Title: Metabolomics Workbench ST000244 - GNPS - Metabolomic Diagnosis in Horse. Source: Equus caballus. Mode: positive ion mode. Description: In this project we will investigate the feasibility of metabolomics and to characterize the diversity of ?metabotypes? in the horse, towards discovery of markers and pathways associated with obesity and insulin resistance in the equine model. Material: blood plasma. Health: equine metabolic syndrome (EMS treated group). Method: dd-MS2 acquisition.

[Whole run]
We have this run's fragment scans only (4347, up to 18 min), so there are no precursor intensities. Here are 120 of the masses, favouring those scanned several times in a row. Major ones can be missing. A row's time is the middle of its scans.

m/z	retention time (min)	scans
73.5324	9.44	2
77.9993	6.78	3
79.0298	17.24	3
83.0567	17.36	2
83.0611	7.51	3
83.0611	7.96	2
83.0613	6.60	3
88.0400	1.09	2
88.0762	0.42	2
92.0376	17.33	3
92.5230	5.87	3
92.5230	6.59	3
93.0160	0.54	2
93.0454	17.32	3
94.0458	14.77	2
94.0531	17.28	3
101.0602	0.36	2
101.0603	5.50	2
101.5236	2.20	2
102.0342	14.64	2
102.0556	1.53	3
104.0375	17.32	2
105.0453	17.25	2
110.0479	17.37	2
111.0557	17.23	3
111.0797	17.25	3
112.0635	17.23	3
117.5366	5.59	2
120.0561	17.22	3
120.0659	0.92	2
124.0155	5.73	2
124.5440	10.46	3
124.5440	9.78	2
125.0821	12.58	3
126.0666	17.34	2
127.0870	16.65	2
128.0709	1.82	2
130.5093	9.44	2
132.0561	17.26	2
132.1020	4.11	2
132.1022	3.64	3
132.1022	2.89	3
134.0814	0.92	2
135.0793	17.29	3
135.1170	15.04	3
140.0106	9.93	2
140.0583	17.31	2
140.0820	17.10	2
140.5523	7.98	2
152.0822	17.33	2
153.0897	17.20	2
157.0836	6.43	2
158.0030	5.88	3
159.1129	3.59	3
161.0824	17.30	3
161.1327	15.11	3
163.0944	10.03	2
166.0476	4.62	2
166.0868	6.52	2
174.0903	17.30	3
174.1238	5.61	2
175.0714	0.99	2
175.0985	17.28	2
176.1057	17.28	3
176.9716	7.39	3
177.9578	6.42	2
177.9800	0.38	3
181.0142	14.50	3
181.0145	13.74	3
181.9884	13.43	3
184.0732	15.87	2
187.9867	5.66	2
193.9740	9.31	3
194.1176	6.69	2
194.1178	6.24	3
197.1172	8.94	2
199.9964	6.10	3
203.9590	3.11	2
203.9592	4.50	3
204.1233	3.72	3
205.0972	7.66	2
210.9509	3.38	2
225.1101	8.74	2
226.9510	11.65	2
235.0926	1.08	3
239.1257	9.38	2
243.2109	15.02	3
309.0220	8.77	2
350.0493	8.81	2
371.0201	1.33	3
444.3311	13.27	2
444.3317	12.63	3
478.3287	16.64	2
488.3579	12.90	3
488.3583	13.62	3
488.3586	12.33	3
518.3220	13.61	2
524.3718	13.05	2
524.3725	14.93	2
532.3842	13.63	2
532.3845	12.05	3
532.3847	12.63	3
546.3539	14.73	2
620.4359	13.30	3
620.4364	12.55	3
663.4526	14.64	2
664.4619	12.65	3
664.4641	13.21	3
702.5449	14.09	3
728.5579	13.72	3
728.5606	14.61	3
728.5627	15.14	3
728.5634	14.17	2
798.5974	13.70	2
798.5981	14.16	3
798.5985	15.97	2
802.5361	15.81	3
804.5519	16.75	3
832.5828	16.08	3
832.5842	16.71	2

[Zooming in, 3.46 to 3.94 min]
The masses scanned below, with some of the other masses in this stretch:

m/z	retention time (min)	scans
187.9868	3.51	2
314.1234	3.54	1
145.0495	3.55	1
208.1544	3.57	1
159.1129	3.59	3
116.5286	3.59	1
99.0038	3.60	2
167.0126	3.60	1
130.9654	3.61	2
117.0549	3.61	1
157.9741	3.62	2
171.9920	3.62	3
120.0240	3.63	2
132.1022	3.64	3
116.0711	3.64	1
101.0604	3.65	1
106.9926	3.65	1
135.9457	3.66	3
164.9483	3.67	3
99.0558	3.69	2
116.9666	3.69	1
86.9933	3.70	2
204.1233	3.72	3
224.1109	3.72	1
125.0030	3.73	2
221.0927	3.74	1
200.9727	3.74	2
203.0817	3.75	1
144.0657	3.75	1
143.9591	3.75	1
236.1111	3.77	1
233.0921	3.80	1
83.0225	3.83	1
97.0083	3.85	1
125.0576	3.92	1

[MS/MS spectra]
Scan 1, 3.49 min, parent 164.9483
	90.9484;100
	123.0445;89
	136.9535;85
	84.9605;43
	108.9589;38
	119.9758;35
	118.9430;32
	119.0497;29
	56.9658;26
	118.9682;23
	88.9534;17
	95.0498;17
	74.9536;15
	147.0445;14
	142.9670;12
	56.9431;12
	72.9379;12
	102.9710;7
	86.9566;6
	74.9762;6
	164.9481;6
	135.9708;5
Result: Reads as inorganic or metal-containing ion. (p = 0.80)

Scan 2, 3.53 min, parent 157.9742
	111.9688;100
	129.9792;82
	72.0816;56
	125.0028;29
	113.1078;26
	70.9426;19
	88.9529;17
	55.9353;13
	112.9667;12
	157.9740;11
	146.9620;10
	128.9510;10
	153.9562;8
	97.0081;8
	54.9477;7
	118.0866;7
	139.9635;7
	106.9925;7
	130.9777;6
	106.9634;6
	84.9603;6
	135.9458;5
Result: Reads as inorganic or metal-containing ion. (p = 0.80)

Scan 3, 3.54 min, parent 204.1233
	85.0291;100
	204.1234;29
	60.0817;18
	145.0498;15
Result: C9H18NO4, seen as [M]+. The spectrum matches Acetylcarnitine, OC(=O)CC(C[N+](C)(C)C)OC(C)=O (MSI level 2). Lipid shorthand: CAR 2:0. Belongs to Fatty Acyls.
Assigned peaks:
  204.1234 = precursor
  145.0498 = C6H9O4+ from *CC(CC(=O)O)OC(C)=O
  85.0291 = C4H5O2+ acylcarnitine marker
  60.0817 = C3H10N+ protonated trimethylamine

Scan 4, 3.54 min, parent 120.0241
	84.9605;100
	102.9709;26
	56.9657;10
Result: Reads as inorganic or metal-containing ion. (p = 0.80)

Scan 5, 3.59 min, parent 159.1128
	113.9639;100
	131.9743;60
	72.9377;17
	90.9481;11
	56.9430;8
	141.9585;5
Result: Tentative composition C7H15N2O2+. This ion alone may not settle the call. Some main peaks are unassigned, so the spectrum may be mixed.

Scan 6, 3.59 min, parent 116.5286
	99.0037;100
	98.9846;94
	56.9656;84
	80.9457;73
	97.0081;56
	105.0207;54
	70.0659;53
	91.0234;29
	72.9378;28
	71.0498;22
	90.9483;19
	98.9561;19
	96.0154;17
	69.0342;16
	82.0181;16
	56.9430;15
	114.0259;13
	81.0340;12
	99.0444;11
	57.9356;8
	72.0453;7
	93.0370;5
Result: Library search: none. No formula scored well.

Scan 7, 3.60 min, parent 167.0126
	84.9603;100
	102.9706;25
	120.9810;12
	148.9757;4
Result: Reads as inorganic or metal-containing ion. (p = 0.80)

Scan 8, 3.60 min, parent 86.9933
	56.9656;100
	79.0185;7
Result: Reads as inorganic or metal-containing ion. (p = 0.80)

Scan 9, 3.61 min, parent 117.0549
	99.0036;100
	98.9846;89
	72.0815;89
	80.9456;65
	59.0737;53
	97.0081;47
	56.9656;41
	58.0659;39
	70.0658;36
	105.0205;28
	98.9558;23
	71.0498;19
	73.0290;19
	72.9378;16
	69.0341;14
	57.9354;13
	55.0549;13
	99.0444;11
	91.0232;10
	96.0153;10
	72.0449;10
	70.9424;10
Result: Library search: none. No formula scored well. Losses from the precursor: H2O to 99.0444, CH2O2 to 71.0498. Fragments with one fitting formula: 73.0290 C3H5O2+, 72.0449 C3H6NO+, 55.0549 C4H7+.

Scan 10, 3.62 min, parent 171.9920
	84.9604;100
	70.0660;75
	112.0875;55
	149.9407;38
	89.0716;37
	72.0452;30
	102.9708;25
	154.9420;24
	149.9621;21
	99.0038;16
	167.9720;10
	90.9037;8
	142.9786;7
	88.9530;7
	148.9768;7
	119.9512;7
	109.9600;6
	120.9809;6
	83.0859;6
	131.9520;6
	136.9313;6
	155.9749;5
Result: Reads as inorganic or metal-containing ion. (p = 0.80)

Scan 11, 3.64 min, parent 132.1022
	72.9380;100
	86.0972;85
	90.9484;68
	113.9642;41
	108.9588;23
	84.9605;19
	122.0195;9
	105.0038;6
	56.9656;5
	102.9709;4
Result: The ion is C6H14NO2+. Some main peaks are unassigned, so the spectrum may be mixed.

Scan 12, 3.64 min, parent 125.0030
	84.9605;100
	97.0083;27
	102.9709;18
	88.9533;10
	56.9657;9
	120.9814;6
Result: Reads as inorganic or metal-containing ion. (p = 0.80)

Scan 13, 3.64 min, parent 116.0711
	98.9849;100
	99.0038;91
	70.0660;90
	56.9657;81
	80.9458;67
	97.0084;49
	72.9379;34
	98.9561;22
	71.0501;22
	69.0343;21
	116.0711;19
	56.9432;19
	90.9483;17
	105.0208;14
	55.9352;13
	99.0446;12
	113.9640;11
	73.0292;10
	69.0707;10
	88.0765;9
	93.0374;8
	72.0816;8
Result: Likely formula C5H9NO2 ([M+H]+, ion C5H10NO2+). Some main peaks are unassigned, so the spectrum may be mixed.

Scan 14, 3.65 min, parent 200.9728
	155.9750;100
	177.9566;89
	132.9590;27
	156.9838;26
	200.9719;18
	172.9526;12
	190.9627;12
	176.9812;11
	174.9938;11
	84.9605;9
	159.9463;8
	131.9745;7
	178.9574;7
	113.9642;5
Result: Reads as inorganic or metal-containing ion. (p = 0.80)

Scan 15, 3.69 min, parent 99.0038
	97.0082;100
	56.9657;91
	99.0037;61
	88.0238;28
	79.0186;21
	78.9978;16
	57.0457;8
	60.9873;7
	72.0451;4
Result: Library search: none. No formula scored well. Losses from the precursor: HF to 78.9978.

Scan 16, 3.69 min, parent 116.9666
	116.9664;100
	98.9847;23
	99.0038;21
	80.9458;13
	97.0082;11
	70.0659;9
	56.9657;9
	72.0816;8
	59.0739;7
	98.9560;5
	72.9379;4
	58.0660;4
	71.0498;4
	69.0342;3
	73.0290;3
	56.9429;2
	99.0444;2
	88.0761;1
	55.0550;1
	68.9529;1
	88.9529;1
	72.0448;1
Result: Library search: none. No formula scored well. Losses from the precursor: H2O to 98.9560, 2 H2O to 80.9458.

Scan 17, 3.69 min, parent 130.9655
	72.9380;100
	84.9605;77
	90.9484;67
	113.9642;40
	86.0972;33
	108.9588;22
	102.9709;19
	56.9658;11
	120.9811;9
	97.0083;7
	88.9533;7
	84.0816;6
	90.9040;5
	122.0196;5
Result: Reads as inorganic or metal-containing ion. (p = 0.80)

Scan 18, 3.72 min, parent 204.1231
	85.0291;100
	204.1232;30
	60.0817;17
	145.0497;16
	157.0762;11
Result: Putatively Acetylcarnitine (C9H18NO4, [M]+): CC(=O)OC(CC(=O)O)C[N+](C)(C)C. Class: Lipids and lipid-like molecules / Fatty Acyls.
Assigned peaks:
  204.1232 = precursor
  145.0497 = C6H9O4+ from *CC(CC(=O)O)OC(C)=O
  85.0291 = C4H5O2+ acylcarnitine marker
  60.0817 = C3H10N+ protonated trimethylamine

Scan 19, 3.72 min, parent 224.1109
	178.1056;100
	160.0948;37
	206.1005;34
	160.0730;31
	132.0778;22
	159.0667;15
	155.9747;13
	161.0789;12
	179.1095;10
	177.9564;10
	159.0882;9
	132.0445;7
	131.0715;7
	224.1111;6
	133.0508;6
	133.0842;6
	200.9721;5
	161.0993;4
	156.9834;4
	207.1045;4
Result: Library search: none. No formula scored well. Losses from the precursor: H2O to 206.1005, CH2O2 to 178.1056, CH2O2 + H2O to 160.0948.

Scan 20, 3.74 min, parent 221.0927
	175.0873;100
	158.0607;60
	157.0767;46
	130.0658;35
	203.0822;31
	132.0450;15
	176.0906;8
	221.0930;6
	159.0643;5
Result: Likely formula C11H12N2O3 ([M+H]+, ion C11H13N2O3+). (p = 0.95). Likely class: Indoles and derivatives.
Assigned peaks:
  221.0930 = precursor
  203.0822 = C11H11N2O2+ (loss of H2O)
  175.0873 = C10H11N2O+ (loss of CH2O2)
  158.0607 = C10H8NO+ (loss of CH5NO2)
  157.0767 = C10H9N2+ (loss of CH2O2 + H2O)
  132.0450 = C8H6NO+ (loss of C3H7NO2)
  130.0658 = C9H8N+ (loss of C2H5NO3)
Structure candidates for C11H12N2O3 [M+H]+, most likely first:
  Oxindolylalanine, NC(CC1C(=O)Nc2ccccc21)C(=O)O, p=0.37
  O=C(O)C1CC2c3ccccc3NOC2N1, p=0.04
  2-(3-amino-2-oxo-3,4-dihydro-1H-quinolin-4-yl)acetic acid, NC1C(=O)Nc2ccccc2C1CC(=O)O, p=0.04
  O=C(O)C1CC2(O)c3ccccc3NC2N1, p=0.03
  none of these, p=0.52

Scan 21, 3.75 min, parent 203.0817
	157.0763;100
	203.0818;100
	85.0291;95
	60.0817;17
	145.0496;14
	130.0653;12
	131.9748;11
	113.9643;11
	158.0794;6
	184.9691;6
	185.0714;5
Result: Likely formula C11H10N2O2 ([M+H]+, ion C11H11N2O2+). (p = 0.87).
Assigned peaks:
  203.0818 = precursor
  185.0714 = C11H9N2O+ (loss of H2O)
  157.0763 = C10H9N2+ (loss of CH2O2)
  130.0653 = C9H8N+ (loss of C2H3NO2)
  85.0291 = C4H5O2+

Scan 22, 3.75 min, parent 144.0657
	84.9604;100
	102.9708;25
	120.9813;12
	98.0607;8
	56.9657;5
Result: Tentative composition C6H10NO3+. This ion alone may not settle the call. Some main peaks are unassigned, so the spectrum may be mixed.

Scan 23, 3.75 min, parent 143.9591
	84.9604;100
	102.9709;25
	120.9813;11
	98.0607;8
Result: Reads as inorganic or metal-containing ion. (p = 0.80)

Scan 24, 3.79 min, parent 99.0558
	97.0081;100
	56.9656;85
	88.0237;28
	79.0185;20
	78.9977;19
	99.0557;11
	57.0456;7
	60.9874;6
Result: Tentative composition C4H7N2O+. This spectrum alone may not be enough to confirm it. Some main peaks are unassigned, so the spectrum may be mixed.

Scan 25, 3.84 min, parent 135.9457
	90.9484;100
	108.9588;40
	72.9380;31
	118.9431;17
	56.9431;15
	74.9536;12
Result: Reads as inorganic or metal-containing ion. (p = 0.80)

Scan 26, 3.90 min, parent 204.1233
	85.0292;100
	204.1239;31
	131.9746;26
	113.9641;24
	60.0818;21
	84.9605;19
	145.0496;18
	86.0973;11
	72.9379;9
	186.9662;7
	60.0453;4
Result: The ion is C9H18NO4+. (p = 0.98).
Assigned peaks:
  204.1239 = precursor
  145.0496 = C6H9O4+ (loss of C3H9N)
  86.0973 = C5H12N+
  85.0292 = C4H5O2+
  60.0818 = C3H10N+
  60.0453 = C2H6NO+

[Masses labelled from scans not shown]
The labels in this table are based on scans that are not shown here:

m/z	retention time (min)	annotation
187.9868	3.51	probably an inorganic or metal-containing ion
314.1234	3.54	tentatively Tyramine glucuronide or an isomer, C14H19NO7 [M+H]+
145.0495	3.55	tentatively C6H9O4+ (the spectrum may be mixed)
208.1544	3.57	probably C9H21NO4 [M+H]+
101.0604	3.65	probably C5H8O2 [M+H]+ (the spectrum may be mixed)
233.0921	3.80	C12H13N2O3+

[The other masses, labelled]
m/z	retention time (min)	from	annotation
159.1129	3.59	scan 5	tentatively C7H15N2O2+ (the spectrum may be mixed)
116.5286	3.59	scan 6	unknown
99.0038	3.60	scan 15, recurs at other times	unknown (perhaps background, or a peak's tail)
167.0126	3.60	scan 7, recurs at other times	probably an inorganic or metal-containing ion (perhaps background, or a peak's tail)
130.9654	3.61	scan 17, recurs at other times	probably an inorganic or metal-containing ion (perhaps background, or a peak's tail)
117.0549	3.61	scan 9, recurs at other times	unknown (perhaps background, or a peak's tail)
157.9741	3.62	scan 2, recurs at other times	probably an inorganic or metal-containing ion (perhaps background, or a peak's tail)
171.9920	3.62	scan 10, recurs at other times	probably an inorganic or metal-containing ion (perhaps background, or a peak's tail)
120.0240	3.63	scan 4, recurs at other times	probably an inorganic or metal-containing ion (perhaps background, or a peak's tail)
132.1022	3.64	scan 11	probably C6H14NO2+ (the spectrum may be mixed)
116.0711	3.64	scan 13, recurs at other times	probably C5H9NO2 [M+H]+ (the spectrum may be mixed) (perhaps background, or a peak's tail)
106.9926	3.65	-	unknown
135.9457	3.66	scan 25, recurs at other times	probably an inorganic or metal-containing ion (perhaps background, or a peak's tail)
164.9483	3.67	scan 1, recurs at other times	probably an inorganic or metal-containing ion (perhaps background, or a peak's tail)
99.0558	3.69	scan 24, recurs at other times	tentatively C4H7N2O+ (the spectrum may be mixed) (perhaps background, or a peak's tail)
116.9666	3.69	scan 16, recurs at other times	unknown (perhaps background, or a peak's tail)
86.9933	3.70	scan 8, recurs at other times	probably an inorganic or metal-containing ion (perhaps background, or a peak's tail)
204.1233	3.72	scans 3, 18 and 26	putatively Acetylcarnitine, C9H18NO4 [M]+
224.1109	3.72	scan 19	unknown
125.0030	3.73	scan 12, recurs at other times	probably an inorganic or metal-containing ion (perhaps background, or a peak's tail)
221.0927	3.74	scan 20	probably C11H12N2O3 [M+H]+
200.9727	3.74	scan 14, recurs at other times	probably an inorganic or metal-containing ion (perhaps background, or a peak's tail)
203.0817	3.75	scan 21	probably C11H10N2O2 [M+H]+
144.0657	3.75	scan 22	tentatively C6H10NO3+ (the spectrum may be mixed)
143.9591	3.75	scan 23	probably an inorganic or metal-containing ion
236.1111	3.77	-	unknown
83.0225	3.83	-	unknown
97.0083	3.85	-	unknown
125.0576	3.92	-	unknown